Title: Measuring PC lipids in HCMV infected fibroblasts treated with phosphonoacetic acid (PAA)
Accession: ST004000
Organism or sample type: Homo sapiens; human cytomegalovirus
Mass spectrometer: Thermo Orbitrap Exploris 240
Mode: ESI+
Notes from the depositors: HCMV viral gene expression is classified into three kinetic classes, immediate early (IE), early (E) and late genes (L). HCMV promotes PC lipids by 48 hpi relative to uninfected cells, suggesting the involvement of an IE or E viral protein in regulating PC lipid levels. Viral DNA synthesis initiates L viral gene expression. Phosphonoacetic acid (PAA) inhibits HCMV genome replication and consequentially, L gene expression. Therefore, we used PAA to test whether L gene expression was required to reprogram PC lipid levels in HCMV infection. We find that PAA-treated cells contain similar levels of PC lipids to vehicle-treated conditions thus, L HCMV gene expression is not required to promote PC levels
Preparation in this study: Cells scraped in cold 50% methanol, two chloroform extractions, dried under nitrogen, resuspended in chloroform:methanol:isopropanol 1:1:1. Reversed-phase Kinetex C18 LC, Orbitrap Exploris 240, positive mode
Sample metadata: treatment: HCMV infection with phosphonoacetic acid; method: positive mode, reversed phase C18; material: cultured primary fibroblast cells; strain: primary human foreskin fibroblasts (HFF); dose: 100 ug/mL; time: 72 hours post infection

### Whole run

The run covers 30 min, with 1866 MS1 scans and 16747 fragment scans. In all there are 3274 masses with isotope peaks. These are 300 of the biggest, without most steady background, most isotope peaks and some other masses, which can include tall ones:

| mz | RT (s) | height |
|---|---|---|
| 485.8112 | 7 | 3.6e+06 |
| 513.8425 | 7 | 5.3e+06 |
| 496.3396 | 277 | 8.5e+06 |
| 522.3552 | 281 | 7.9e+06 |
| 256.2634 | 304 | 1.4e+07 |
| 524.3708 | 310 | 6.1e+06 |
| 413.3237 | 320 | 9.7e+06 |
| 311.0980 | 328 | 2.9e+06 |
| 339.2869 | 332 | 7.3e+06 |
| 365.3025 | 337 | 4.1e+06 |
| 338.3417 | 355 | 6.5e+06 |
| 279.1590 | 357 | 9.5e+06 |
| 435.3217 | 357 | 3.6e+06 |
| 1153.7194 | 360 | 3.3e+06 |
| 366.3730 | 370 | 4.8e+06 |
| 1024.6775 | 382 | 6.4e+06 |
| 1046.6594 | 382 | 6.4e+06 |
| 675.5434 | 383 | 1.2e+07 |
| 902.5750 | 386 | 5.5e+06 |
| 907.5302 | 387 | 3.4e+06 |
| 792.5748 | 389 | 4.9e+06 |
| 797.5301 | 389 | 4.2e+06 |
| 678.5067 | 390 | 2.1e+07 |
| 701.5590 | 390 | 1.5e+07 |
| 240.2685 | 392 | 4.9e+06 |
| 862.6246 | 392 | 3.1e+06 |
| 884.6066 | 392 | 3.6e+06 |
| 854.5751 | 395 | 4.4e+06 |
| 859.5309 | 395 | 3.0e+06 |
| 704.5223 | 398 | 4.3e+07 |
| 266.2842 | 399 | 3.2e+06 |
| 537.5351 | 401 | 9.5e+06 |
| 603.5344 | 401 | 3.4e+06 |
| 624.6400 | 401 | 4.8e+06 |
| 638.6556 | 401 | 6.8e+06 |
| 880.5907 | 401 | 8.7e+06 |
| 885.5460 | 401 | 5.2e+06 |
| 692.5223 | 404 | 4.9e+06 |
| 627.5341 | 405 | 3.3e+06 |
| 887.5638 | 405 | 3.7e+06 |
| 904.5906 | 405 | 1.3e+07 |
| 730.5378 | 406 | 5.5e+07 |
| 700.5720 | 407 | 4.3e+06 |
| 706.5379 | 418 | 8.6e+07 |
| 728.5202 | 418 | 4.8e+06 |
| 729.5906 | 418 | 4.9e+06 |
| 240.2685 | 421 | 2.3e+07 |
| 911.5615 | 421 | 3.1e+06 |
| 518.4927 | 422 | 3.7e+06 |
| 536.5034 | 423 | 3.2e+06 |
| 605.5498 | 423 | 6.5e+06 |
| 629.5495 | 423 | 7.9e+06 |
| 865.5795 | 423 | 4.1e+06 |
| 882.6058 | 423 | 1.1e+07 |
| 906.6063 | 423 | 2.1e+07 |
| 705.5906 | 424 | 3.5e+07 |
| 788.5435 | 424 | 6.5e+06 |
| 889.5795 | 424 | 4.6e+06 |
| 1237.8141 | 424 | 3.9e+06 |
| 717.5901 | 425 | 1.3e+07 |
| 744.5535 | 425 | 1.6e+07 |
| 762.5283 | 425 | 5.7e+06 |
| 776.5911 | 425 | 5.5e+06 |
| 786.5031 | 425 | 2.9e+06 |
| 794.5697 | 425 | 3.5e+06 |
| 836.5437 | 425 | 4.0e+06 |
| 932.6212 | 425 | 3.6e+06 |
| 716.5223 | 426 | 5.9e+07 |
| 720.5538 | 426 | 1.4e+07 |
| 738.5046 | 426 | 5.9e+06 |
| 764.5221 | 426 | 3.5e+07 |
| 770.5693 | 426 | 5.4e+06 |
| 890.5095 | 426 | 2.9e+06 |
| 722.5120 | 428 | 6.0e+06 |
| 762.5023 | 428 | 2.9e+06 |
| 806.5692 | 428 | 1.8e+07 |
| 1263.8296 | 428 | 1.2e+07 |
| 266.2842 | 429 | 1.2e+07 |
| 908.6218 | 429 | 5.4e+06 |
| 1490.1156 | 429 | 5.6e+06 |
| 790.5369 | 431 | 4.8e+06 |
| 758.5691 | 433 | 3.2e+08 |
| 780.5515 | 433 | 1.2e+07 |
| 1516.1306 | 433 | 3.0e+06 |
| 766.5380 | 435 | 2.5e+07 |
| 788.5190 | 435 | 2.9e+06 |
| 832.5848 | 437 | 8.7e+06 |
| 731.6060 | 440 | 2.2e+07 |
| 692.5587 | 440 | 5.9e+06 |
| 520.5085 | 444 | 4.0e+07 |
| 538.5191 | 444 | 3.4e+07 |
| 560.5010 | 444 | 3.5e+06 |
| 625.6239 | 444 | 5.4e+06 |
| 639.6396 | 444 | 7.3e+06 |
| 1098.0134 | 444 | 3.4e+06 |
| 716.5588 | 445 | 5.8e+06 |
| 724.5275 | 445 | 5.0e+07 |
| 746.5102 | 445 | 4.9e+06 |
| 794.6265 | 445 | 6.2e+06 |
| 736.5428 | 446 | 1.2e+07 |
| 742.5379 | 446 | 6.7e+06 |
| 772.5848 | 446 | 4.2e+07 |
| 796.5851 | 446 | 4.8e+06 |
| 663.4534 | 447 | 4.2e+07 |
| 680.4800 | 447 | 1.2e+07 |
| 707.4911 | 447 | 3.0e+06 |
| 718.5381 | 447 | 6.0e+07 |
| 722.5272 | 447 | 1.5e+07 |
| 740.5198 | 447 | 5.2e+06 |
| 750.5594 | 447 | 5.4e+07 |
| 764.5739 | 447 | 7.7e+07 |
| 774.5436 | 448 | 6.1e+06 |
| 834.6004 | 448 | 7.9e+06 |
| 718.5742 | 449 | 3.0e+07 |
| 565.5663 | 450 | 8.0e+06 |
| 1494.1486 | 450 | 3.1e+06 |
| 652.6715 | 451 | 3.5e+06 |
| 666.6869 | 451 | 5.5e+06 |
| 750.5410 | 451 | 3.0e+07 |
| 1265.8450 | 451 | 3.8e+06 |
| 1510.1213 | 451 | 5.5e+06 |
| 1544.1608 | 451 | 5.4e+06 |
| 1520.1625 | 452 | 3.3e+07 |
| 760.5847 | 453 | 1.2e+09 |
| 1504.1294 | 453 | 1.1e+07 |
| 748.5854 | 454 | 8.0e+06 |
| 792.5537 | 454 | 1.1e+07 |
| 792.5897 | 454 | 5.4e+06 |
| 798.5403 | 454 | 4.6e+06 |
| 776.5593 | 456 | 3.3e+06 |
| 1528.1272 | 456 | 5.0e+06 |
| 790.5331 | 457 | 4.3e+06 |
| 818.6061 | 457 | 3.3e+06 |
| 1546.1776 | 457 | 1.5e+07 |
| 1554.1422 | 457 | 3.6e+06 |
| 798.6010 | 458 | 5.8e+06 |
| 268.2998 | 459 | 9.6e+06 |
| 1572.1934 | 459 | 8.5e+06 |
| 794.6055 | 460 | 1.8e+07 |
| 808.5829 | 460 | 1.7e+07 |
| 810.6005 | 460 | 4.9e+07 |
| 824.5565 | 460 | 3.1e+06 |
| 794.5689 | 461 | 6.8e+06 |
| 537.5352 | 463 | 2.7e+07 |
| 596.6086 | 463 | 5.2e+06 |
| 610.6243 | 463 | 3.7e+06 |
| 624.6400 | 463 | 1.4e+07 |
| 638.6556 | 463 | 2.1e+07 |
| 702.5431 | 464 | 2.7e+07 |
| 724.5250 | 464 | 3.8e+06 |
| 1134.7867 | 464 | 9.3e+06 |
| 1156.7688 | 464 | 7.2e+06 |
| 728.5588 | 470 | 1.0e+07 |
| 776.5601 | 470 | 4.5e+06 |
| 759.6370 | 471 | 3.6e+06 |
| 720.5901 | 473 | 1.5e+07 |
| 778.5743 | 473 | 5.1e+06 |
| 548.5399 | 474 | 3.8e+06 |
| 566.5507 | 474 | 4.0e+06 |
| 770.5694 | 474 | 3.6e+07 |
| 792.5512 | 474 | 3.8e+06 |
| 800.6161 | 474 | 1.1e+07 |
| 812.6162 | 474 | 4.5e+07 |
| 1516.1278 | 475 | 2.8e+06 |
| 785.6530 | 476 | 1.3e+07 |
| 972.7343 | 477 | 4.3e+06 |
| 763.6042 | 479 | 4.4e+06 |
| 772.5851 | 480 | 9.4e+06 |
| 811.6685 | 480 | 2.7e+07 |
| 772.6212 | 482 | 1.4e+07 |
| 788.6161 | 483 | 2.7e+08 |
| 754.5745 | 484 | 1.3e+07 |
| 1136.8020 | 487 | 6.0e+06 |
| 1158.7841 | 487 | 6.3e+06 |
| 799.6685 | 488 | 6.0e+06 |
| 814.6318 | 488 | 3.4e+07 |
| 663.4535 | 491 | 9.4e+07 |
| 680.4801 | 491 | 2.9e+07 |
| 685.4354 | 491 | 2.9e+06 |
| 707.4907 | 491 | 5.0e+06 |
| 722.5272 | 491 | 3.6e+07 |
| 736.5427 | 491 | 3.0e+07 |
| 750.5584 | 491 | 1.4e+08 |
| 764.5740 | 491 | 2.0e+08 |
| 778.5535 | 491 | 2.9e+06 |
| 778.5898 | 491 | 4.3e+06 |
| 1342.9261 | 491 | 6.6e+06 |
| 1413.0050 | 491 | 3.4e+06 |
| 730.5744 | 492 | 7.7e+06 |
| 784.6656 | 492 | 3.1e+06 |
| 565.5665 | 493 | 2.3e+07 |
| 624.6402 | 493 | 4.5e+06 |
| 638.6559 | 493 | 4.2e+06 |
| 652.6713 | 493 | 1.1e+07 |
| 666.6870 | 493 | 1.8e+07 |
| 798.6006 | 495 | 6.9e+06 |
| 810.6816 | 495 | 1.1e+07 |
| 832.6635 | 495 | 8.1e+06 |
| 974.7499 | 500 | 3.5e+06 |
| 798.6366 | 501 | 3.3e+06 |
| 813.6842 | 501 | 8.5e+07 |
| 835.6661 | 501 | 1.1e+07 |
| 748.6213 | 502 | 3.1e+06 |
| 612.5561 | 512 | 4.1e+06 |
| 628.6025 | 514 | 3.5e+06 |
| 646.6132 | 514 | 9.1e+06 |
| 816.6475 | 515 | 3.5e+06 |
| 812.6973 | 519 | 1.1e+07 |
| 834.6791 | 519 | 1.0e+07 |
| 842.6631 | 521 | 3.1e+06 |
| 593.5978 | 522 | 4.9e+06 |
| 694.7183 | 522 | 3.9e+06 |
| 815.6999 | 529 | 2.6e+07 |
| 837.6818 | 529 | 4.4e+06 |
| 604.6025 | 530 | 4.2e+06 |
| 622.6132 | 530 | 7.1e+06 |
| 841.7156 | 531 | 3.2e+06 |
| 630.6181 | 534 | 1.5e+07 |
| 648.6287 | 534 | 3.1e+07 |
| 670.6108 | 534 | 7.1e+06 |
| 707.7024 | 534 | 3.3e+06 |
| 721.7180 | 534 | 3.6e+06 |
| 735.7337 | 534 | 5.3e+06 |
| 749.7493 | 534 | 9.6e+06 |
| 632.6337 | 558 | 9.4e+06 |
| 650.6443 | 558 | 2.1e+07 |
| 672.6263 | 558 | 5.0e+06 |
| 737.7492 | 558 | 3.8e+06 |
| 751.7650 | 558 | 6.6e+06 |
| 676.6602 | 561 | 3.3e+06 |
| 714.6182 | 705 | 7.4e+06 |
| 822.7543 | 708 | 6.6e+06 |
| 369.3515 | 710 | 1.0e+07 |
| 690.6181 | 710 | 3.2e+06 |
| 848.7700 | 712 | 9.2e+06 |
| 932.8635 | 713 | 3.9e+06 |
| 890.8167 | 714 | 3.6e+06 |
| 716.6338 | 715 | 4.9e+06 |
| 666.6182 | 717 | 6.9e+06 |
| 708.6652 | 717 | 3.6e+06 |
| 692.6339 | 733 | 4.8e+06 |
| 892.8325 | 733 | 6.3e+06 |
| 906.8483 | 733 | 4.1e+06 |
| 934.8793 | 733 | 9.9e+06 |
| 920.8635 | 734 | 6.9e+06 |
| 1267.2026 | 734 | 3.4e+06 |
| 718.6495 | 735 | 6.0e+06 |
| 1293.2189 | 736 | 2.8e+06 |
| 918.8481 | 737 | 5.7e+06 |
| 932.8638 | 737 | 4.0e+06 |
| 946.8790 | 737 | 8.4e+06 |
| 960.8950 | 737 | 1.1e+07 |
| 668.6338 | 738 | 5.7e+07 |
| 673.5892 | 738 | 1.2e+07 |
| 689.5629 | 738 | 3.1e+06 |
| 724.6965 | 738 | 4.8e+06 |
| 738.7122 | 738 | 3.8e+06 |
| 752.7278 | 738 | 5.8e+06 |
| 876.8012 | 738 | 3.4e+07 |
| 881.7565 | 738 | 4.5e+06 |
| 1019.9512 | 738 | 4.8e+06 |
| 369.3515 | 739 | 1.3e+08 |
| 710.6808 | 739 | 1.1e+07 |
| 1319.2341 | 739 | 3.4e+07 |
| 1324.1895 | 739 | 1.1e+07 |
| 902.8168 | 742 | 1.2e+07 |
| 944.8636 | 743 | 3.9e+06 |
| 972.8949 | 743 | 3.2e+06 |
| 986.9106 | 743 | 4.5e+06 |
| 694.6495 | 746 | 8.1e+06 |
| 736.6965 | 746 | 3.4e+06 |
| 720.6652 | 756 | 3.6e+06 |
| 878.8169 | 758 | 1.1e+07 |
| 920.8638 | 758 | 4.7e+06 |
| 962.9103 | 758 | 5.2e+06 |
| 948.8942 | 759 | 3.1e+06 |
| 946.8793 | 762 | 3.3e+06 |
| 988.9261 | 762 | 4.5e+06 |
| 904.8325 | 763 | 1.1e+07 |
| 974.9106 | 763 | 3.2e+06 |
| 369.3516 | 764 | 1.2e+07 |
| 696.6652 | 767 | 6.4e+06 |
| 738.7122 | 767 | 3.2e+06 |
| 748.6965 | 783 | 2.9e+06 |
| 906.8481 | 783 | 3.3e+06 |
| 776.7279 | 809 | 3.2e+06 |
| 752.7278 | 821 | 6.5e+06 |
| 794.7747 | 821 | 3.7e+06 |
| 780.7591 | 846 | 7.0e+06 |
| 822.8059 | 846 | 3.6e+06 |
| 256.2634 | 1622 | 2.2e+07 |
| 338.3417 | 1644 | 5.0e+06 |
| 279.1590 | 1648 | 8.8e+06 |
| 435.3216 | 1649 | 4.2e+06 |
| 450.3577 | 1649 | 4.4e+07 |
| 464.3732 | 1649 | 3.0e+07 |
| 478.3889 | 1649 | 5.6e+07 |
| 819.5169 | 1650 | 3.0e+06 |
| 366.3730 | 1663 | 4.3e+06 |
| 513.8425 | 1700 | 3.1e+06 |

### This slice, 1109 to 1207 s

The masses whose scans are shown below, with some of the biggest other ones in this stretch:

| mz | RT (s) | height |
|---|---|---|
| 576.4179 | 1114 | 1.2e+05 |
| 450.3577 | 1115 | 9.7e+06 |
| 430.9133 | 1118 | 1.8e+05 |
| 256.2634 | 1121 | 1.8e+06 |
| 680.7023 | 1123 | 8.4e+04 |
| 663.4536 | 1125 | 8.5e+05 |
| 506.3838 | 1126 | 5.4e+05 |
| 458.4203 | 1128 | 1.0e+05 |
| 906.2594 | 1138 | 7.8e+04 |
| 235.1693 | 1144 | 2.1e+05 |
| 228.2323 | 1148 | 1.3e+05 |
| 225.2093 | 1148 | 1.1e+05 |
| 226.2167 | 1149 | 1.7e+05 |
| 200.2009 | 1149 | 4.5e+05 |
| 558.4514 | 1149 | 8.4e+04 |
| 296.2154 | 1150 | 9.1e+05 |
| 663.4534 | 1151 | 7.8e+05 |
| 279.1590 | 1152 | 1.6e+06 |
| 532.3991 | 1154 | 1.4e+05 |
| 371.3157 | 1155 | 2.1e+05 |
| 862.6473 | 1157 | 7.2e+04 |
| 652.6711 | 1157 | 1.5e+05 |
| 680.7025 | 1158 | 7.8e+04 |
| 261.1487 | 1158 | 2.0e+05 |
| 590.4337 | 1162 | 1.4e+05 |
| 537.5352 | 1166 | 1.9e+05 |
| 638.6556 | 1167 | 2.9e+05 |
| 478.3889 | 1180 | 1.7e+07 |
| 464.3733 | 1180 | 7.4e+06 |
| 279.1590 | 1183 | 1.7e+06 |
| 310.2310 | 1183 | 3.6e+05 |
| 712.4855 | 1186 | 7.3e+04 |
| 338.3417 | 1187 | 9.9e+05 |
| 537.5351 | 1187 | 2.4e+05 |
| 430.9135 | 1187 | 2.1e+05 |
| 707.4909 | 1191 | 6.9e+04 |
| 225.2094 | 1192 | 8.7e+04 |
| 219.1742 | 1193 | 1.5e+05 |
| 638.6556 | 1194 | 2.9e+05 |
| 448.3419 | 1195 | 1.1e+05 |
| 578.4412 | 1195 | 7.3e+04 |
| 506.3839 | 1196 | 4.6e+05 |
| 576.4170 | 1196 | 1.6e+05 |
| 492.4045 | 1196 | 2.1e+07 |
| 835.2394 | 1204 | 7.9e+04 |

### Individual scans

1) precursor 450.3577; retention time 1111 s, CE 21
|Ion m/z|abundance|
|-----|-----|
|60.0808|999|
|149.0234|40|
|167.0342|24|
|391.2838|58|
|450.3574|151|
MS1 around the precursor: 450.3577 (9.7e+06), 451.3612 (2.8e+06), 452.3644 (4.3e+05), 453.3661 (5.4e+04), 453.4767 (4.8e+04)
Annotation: The ion is C27H48NO4+.
Annotated peaks: 60.0808 = C3H10N+; 391.2838 = C24H39O4+ (loss of C3H9N); 450.3574 = C27H48NO4+ precursor

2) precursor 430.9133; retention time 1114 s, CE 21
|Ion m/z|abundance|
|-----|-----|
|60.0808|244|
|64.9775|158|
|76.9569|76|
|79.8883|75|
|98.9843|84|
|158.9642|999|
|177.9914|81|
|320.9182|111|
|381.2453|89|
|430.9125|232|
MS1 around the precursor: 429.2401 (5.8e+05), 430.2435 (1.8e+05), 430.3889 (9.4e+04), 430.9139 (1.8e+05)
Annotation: Reads as salt cluster ion. The spectrum may be mixed.

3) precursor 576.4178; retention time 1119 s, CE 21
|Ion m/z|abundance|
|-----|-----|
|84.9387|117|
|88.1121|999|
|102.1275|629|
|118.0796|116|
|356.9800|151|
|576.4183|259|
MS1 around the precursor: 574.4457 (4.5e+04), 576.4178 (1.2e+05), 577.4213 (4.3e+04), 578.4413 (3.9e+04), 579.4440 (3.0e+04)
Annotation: Candidate ion formulas, none certain: C34H59NO4P+ 0.24. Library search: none.

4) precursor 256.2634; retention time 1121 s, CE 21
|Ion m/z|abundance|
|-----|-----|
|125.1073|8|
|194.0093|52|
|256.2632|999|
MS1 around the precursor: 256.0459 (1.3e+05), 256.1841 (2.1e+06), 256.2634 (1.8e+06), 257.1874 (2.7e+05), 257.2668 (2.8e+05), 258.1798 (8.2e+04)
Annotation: The ion is C16H34NO+. Possibly formed in the source. The spectrum may be mixed.

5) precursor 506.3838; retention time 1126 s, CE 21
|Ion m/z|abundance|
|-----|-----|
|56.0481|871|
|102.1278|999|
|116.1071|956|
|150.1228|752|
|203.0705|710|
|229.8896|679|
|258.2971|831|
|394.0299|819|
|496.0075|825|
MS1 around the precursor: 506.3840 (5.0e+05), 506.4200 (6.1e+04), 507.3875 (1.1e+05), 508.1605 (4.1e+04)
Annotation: Tentative composition C30H52NO5+. Some main peaks are unassigned, so the spectrum may be mixed.

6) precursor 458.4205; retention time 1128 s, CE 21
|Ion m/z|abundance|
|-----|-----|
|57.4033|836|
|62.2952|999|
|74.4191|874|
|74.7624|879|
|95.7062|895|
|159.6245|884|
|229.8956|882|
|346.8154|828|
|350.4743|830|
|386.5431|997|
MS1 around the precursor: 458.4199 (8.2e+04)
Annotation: Tentative composition C27H56NO4+. This scan alone may not settle the call. Some main peaks are unassigned, so the spectrum may be mixed.

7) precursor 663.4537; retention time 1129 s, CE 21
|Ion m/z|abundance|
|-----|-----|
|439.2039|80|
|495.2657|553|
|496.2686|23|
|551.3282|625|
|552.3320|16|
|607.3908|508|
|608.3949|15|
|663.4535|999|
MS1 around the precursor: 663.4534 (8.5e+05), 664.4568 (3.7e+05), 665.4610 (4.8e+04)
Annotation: Likely Tris(2,4-di-tert-butylphenyl)phosphate, CC(C)(C)c1ccc(OP(=O)(Oc2ccc(C(C)(C)C)cc2C(C)(C)C)Oc2ccc(C(C)(C)C)cc2C(C)(C)C)c(C(C)(C)C)c1 (C42H63O4P, [M+H]+). Class: Organic phosphoric acids and derivatives.
Chance of each structure for C42H63O4P [M+H]+: Tris(2,4-di-tert-butylphenyl)phosphate, CC(C)(C)c1ccc(OP(=O)(Oc2ccc(C(C)(C)C)cc2C(C)(C)C)Oc2ccc(C(C)(C)C)cc2C(C)(C)C)c(C(C)(C)C)c1: 0.81; none of these: 0.19
Annotated peaks: 439.2039 = C26H32O4P+; 495.2657 = C30H40O4P+ (loss of C12H24); 551.3282 = C34H48O4P+ (loss of C8H16); 607.3908 = C38H56O4P+ (loss of C4H8); 663.4535 = C42H64O4P+ precursor

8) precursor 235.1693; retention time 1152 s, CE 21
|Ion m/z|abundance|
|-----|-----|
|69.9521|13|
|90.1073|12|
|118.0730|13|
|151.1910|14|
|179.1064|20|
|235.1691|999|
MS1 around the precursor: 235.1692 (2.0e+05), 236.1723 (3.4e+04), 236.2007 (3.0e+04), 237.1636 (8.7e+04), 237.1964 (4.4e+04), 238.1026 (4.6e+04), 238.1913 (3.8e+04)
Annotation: Tentative composition C15H23O2+.

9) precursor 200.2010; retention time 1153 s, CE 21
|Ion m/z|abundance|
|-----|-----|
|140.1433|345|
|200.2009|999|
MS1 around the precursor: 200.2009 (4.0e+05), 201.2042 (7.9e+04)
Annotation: Likely formula C12H25NO ([M+H]+, ion C12H26NO+).
Annotated peaks: 140.1433 = C9H18N+ (loss of C3H8O); 200.2009 = C12H26NO+ precursor

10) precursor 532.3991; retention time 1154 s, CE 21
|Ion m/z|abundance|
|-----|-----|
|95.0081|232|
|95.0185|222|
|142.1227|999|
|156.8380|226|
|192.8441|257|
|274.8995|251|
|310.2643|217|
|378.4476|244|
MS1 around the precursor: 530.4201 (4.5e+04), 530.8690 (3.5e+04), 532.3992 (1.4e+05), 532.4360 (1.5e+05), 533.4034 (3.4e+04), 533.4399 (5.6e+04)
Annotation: Tentative composition C32H54NO5+. This scan alone may not settle the call. Some main peaks are unassigned, so the spectrum may be mixed. The spectrum may be mixed.

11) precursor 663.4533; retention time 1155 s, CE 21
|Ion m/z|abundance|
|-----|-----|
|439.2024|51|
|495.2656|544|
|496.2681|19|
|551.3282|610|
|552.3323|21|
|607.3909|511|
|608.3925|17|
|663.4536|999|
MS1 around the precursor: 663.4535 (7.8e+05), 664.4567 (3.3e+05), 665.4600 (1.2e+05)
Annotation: Likely Tris(2,4-di-tert-butylphenyl)phosphate, CC(C)(C)c1ccc(OP(=O)(Oc2ccc(C(C)(C)C)cc2C(C)(C)C)Oc2ccc(C(C)(C)C)cc2C(C)(C)C)c(C(C)(C)C)c1 (C42H63O4P, [M+H]+). Class: Organic phosphoric acids and derivatives.
Chance of each structure for C42H63O4P [M+H]+: Tris(2,4-di-tert-butylphenyl)phosphate, CC(C)(C)c1ccc(OP(=O)(Oc2ccc(C(C)(C)C)cc2C(C)(C)C)Oc2ccc(C(C)(C)C)cc2C(C)(C)C)c(C(C)(C)C)c1: 0.81; none of these: 0.19
Annotated peaks: 439.2024 = C26H32O4P+; 495.2656 = C30H40O4P+ (loss of C12H24); 551.3282 = C34H48O4P+ (loss of C8H16); 607.3909 = C38H56O4P+ (loss of C4H8); 663.4536 = C42H64O4P+ precursor

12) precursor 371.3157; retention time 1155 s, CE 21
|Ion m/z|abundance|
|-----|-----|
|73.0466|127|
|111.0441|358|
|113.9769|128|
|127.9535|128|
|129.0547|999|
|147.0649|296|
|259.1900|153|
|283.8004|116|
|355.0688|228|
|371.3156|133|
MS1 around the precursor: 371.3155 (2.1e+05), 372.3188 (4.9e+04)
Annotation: [M+H]+ of C22H42O4; best candidate, uncertain: Di(2-ethylhexyl) adipate, CCCCC(CC)COC(=O)CCCCC(=O)OCC(CC)CCCC. Class: Fatty Acyls. This scan alone may not settle the call.
Chance of each structure for C22H42O4 [M+H]+: Di(2-ethylhexyl) adipate, CCCCC(CC)COC(=O)CCCCC(=O)OCC(CC)CCCC: 0.53; Dioctyl adipate, CCCCCCCCOC(=O)CCCCC(=O)OCCCCCCCC: 0.11; bis(6-methylheptyl) hexanedioate, CC(C)CCCCCOC(=O)CCCCC(=O)OCCCCCC(C)C: 0.04; none of these: 0.32
Annotated peaks: 111.0441 = C6H7O2+; 129.0547 = C6H9O3+; 147.0649 = C6H11O4+; 259.1900 = C14H27O4+ (loss of C8H16); 371.3156 = C22H43O4+ precursor

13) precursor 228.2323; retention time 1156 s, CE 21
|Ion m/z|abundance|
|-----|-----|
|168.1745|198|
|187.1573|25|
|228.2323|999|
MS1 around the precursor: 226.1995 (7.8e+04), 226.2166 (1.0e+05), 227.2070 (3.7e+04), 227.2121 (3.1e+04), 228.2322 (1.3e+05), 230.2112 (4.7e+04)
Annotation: The ion is C14H30NO+. This scan alone may not settle the call.
Annotated peaks: 168.1745 = C11H22N+ (loss of C3H8O); 228.2323 = C14H30NO+ precursor

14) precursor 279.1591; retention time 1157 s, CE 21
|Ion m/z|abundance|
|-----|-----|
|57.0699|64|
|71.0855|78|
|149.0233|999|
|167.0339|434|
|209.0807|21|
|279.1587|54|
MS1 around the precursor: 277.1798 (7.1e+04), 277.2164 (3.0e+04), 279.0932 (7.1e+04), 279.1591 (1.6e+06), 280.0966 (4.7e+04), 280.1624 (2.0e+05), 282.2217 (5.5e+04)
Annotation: [M+H]+ of C16H22O4; best candidate, uncertain: MEHP, CCCCC(CC)COC(=O)c1ccccc1C(=O)O. Class: Benzene and substituted derivatives.
Chance of each structure for C16H22O4 [M+H]+: MEHP, CCCCC(CC)COC(=O)c1ccccc1C(=O)O: 0.67; Octyl hydrogen phthalate, CCCCCCCCOC(=O)c1ccccc1C(=O)O: 0.04; none of these: 0.29
Annotated peaks: 57.0699 = C4H9+; 71.0855 = C5H11+; 149.0233 = C8H5O3+ (loss of C8H18O); 167.0339 = C8H7O4+ (loss of C8H16); 279.1587 = C16H23O4+ precursor

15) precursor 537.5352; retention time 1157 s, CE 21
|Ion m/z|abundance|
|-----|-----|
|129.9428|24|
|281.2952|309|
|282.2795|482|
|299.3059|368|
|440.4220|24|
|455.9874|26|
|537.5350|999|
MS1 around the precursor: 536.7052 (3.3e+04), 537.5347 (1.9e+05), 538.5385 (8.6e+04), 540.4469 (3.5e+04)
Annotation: Likely N-[2-(hexadecanoylamino)ethyl]hexadecanamide, CCCCCCCCCCCCCCCC(=O)NCCNC(=O)CCCCCCCCCCCCCCC or a close isomer (C34H68N2O2, [M+H]+). Class: Fatty Acyls.
Annotated peaks: 281.2952 = C18H37N2+; 282.2795 = C18H36NO+; 299.3059 = C18H39N2O+; 537.5350 = C34H69N2O2+ precursor

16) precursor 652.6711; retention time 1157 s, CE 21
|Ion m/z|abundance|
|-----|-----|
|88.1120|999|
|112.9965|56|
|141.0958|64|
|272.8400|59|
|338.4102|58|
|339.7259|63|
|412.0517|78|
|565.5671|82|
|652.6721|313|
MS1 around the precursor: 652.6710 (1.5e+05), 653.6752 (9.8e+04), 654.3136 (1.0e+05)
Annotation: Candidate ion formulas, none certain: C41H86N3O2+ 0.13. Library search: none.

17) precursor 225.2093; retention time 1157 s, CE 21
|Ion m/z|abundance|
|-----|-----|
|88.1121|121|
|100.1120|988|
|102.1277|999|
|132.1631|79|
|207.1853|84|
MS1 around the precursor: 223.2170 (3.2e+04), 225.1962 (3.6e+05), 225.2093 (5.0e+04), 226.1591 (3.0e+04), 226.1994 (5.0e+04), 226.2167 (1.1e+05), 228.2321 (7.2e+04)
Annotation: Formula: undetermined. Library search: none. The spectrum may be mixed.

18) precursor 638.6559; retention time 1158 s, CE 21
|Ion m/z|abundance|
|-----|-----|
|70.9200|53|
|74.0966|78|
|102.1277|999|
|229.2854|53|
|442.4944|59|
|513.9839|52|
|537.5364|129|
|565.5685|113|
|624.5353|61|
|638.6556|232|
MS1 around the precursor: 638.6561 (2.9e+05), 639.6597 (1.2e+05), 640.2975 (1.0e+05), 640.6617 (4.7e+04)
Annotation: Candidate ion formulas, none certain: C40H84N3O2+ 0.23. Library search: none.

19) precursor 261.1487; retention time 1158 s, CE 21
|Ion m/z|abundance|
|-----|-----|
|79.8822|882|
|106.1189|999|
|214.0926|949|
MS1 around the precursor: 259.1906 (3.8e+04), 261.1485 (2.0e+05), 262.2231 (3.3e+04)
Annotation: The ion is C16H21O3+. This scan alone may not settle the call.

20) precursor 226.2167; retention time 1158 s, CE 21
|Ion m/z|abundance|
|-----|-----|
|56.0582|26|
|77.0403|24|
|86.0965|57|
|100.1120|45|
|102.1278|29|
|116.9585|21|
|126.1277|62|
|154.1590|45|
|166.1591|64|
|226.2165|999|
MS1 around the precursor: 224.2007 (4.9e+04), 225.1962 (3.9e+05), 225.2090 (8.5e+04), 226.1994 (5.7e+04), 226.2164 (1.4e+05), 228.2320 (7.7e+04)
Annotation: Tentative composition C14H28NO+.
Annotated peaks: 86.0965 = C5H12N+ (loss of C9H16O); 100.1120 = C6H14N+ (loss of C8H14O); 102.1278 = C6H16N+ (loss of C8H12O); 126.1277 = C8H16N+ (loss of C6H12O); 154.1590 = C10H20N+ (loss of C4H8O); 166.1591 = C11H20N+ (loss of C3H8O); 226.2165 = C14H28NO+ precursor

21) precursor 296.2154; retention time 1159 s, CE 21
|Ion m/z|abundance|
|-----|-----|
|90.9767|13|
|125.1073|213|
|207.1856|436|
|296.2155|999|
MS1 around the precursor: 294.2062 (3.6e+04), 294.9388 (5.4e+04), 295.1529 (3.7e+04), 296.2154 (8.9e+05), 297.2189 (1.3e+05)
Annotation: Candidate ion formulas, none certain: C16H30N3S+ 0.77. If C16H30N3S+: fragment formulas: 207.1856 C13H23N2+, 125.1073 C7H13N2+. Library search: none.

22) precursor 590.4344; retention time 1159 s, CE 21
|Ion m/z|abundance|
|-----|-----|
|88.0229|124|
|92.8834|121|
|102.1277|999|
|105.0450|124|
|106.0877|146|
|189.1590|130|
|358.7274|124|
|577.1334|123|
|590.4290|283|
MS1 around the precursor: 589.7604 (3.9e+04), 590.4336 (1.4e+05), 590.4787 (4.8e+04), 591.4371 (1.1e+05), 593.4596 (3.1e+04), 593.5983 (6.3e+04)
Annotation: Formula: undetermined. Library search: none.

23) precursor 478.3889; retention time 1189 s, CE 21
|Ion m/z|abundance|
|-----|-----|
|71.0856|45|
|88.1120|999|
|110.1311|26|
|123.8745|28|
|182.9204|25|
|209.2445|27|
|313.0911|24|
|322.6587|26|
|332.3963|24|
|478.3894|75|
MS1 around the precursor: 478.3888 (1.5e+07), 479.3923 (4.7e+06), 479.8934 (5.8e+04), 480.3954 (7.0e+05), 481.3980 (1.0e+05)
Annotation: Tentative composition C29H52NO4+. Class: Steroids and steroid derivatives.
Annotated peaks: 71.0856 = C5H11+; 88.1120 = C5H14N+; 478.3894 = C29H52NO4+ precursor

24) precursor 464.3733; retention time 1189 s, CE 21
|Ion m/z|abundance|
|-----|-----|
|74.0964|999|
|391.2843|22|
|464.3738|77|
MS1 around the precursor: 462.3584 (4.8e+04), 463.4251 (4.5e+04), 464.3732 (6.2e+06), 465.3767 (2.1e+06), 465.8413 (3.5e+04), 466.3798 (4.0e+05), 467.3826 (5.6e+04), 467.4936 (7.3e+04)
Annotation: Tentative composition C28H50NO4+.
Annotated peaks: 74.0964 = C4H12N+; 464.3738 = C28H50NO4+ precursor

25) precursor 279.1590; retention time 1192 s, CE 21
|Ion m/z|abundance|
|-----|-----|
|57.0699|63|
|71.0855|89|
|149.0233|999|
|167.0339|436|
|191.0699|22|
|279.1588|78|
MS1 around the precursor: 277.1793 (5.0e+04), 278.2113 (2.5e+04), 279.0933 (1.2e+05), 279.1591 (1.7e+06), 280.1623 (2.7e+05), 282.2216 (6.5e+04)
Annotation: [M+H]+ of C16H22O4; best candidate, uncertain: MEHP, CCCCC(CC)COC(=O)c1ccccc1C(=O)O. Class: Benzene and substituted derivatives.
Chance of each structure for C16H22O4 [M+H]+: MEHP, CCCCC(CC)COC(=O)c1ccccc1C(=O)O: 0.67; Octyl hydrogen phthalate, CCCCCCCCOC(=O)c1ccccc1C(=O)O: 0.04; none of these: 0.29
Annotated peaks: 57.0699 = C4H9+; 71.0855 = C5H11+; 149.0233 = C8H5O3+ (loss of C8H18O); 167.0339 = C8H7O4+ (loss of C8H16); 279.1588 = C16H23O4+ precursor

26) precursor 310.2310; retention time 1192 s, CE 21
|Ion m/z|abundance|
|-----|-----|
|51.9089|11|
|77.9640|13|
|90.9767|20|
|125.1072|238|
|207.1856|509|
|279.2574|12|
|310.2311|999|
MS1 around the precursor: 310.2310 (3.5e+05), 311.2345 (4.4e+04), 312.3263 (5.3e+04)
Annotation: Tentative composition C17H32N3S+.
Chance of each structure for C17H31N3S [M+H]+: N,N'-dicyclohexylthiomorpholine-4-carboximidamide, C1CCC(N=C(NC2CCCCC2)N2CCSCC2)CC1: 0.46; none of these: 0.54
Annotated peaks: 125.1072 = C7H13N2+ (loss of C10H19NS); 207.1856 = C13H23N2+ (loss of C4H9NS); 310.2311 = C17H32N3S+ precursor

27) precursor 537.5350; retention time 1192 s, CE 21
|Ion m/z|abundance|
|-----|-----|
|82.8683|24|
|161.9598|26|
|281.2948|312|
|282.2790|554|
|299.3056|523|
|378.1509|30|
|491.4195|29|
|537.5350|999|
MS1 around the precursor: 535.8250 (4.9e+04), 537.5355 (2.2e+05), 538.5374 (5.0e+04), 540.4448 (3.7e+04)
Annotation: Likely N-[2-(hexadecanoylamino)ethyl]hexadecanamide, CCCCCCCCCCCCCCCC(=O)NCCNC(=O)CCCCCCCCCCCCCCC or a close isomer (C34H68N2O2, [M+H]+). Class: Fatty Acyls.
Annotated peaks: 281.2948 = C18H37N2+; 282.2790 = C18H36NO+; 299.3056 = C18H39N2O+; 537.5350 = C34H69N2O2+ precursor

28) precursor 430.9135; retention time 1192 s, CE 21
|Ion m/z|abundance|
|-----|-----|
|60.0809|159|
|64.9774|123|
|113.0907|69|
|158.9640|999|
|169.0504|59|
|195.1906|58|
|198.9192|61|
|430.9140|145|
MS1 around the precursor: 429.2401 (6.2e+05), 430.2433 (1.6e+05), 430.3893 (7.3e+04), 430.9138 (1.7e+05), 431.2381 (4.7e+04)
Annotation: Reads as salt cluster ion. This scan alone may not settle the call. The spectrum may be mixed.

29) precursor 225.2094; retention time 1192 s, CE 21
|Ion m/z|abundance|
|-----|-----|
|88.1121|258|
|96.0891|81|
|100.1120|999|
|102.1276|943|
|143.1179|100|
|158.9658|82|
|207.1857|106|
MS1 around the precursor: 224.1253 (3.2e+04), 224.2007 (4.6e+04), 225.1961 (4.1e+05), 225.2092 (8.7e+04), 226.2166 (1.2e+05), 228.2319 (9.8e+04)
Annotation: Formula: undetermined. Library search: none. The spectrum may be mixed.

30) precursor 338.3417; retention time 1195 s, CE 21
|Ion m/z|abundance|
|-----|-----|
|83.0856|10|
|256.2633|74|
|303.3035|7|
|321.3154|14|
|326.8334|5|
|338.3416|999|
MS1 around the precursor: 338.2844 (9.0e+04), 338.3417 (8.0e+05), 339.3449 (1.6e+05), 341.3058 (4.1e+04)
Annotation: Likely formula C22H43NO ([M+H]+, ion C22H44NO+).
Chance of each structure for C22H43NO [M+H]+: N-cyclohexylhexadecanamide, CCCCCCCCCCCCCCCC(=O)NC1CCCCC1: 0.11; none of these: 0.89
Annotated peaks: 83.0856 = C6H11+; 256.2633 = C16H34NO+ (loss of C6H10); 321.3154 = C22H41O+ (loss of NH3); 338.3416 = C22H44NO+ precursor

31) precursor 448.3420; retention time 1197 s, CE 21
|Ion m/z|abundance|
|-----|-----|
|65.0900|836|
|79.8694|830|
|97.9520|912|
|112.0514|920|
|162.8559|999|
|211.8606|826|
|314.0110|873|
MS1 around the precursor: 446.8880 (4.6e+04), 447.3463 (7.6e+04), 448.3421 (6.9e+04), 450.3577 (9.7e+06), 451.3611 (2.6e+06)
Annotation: Tentative composition C27H46NO4+. Some main peaks are unassigned, so the spectrum may be mixed.

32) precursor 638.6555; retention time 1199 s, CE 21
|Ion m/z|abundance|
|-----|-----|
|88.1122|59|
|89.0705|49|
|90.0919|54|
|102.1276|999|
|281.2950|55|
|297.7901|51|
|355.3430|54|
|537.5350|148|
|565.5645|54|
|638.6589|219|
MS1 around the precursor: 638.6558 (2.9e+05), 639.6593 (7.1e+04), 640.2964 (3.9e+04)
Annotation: Candidate ion formulas, none certain: C40H84N3O2+ 0.41. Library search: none.

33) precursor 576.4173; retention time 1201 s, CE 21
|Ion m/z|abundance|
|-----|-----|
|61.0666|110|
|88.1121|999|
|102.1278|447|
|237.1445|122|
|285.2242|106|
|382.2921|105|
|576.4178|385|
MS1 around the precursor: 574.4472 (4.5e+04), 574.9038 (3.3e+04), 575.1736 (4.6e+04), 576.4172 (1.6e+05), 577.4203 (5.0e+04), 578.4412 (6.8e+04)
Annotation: Formula: undetermined. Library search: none.

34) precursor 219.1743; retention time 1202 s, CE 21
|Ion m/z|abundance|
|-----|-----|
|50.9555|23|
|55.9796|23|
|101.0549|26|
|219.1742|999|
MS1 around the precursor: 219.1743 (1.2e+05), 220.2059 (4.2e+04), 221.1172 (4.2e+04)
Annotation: Tentative composition C15H23O+. This scan alone may not settle the call.

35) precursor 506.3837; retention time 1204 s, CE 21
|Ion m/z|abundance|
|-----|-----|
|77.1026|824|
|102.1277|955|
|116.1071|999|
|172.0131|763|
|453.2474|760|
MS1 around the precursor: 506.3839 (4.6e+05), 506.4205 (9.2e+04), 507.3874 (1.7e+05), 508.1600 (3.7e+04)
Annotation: The ion is C30H52NO5+. This scan alone may not settle the call. Some main peaks are unassigned, so the spectrum may be mixed.

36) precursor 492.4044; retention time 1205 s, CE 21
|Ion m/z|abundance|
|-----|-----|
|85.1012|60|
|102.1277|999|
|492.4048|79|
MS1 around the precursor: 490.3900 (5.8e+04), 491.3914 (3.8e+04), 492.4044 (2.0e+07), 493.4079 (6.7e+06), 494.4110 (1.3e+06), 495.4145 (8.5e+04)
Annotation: Tentative composition C30H54NO4+.
Annotated peaks: 85.1012 = C6H13+; 102.1277 = C6H16N+; 492.4048 = C30H54NO4+ precursor

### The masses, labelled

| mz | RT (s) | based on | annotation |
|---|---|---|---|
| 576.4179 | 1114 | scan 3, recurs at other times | unknown (perhaps background, or a peak's tail) |
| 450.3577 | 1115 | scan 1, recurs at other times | C27H48NO4+ (perhaps background, or a peak's tail) |
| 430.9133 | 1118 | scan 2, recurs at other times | probably a salt cluster ion (perhaps background, or a peak's tail) |
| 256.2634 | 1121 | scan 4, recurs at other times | probably C16H34NO+ (the spectrum may be mixed) (perhaps background, or a peak's tail) |
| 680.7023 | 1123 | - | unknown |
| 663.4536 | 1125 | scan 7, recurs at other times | likely Tris(2,4-di-tert-butylphenyl)phosphate, C42H63O4P [M+H]+, usually a lab contaminant (perhaps background, or a peak's tail) |
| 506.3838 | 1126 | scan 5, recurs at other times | tentatively C30H52NO5+ (the spectrum may be mixed) (perhaps background, or a peak's tail) |
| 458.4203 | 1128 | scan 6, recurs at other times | tentatively C27H56NO4+ (the spectrum may be mixed) (perhaps background, or a peak's tail) |
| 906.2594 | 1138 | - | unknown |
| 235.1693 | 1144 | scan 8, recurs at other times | tentatively C15H23O2+ (perhaps background, or a peak's tail) |
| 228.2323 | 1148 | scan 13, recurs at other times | probably C14H30NO+ (perhaps background, or a peak's tail) |
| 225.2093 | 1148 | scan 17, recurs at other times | unknown (perhaps background, or a peak's tail) |
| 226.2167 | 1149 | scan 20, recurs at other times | tentatively C14H28NO+ (perhaps background, or a peak's tail) |
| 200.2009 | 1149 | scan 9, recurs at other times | probably C12H25NO [M+H]+ (perhaps background, or a peak's tail) |
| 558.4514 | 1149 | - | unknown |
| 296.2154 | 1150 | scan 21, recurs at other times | unknown (perhaps background, or a peak's tail) |
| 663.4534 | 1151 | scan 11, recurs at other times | likely Tris(2,4-di-tert-butylphenyl)phosphate, C42H63O4P [M+H]+, usually a lab contaminant (perhaps background, or a peak's tail) |
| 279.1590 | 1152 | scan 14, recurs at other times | tentatively MEHP, C16H22O4 [M+H]+, usually a lab contaminant (perhaps background, or a peak's tail) |
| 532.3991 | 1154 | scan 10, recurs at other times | tentatively C32H54NO5+ (the spectrum may be mixed) (perhaps background, or a peak's tail) |
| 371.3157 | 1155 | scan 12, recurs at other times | tentatively Di(2-ethylhexyl) adipate, C22H42O4 [M+H]+, usually a lab contaminant (perhaps background, or a peak's tail) |
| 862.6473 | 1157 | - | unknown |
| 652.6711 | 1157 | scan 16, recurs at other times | unknown (perhaps background, or a peak's tail) |
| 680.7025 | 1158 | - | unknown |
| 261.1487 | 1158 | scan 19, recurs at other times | probably C16H21O3+ (perhaps background, or a peak's tail) |
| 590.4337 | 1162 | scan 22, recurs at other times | unknown (perhaps background, or a peak's tail) |
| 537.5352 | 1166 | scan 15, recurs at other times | likely N-[2-(hexadecanoylamino)ethyl]hexadecanamide or an isomer, C34H68N2O2 [M+H]+, usually a lab contaminant (perhaps background, or a peak's tail) |
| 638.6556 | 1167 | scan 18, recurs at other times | unknown (perhaps background, or a peak's tail) |
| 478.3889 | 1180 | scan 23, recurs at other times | tentatively C29H52NO4+ (perhaps background, or a peak's tail) |
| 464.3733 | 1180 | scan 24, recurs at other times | tentatively C28H50NO4+ (perhaps background, or a peak's tail) |
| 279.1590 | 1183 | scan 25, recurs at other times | tentatively MEHP, C16H22O4 [M+H]+, usually a lab contaminant (perhaps background, or a peak's tail) |
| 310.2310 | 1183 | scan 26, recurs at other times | tentatively C17H32N3S+ (perhaps background, or a peak's tail) |
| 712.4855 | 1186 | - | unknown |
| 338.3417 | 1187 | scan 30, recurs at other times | probably C22H43NO [M+H]+ (perhaps background, or a peak's tail) |
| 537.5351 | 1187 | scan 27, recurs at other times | likely N-[2-(hexadecanoylamino)ethyl]hexadecanamide or an isomer, C34H68N2O2 [M+H]+, usually a lab contaminant (perhaps background, or a peak's tail) |
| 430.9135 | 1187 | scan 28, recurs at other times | probably a salt cluster ion (perhaps background, or a peak's tail) |
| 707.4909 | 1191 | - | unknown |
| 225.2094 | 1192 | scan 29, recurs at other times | unknown (perhaps background, or a peak's tail) |
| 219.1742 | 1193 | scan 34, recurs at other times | tentatively C15H23O+ (perhaps background, or a peak's tail) |
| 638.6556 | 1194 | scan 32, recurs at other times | unknown (perhaps background, or a peak's tail) |
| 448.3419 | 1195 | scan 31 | tentatively C27H46NO4+ (the spectrum may be mixed) |
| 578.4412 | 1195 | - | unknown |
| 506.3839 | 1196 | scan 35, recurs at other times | probably C30H52NO5+ (the spectrum may be mixed) (perhaps background, or a peak's tail) |
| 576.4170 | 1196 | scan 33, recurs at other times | unknown (perhaps background, or a peak's tail) |
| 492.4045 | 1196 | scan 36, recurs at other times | tentatively C30H54NO4+ (perhaps background, or a peak's tail) |
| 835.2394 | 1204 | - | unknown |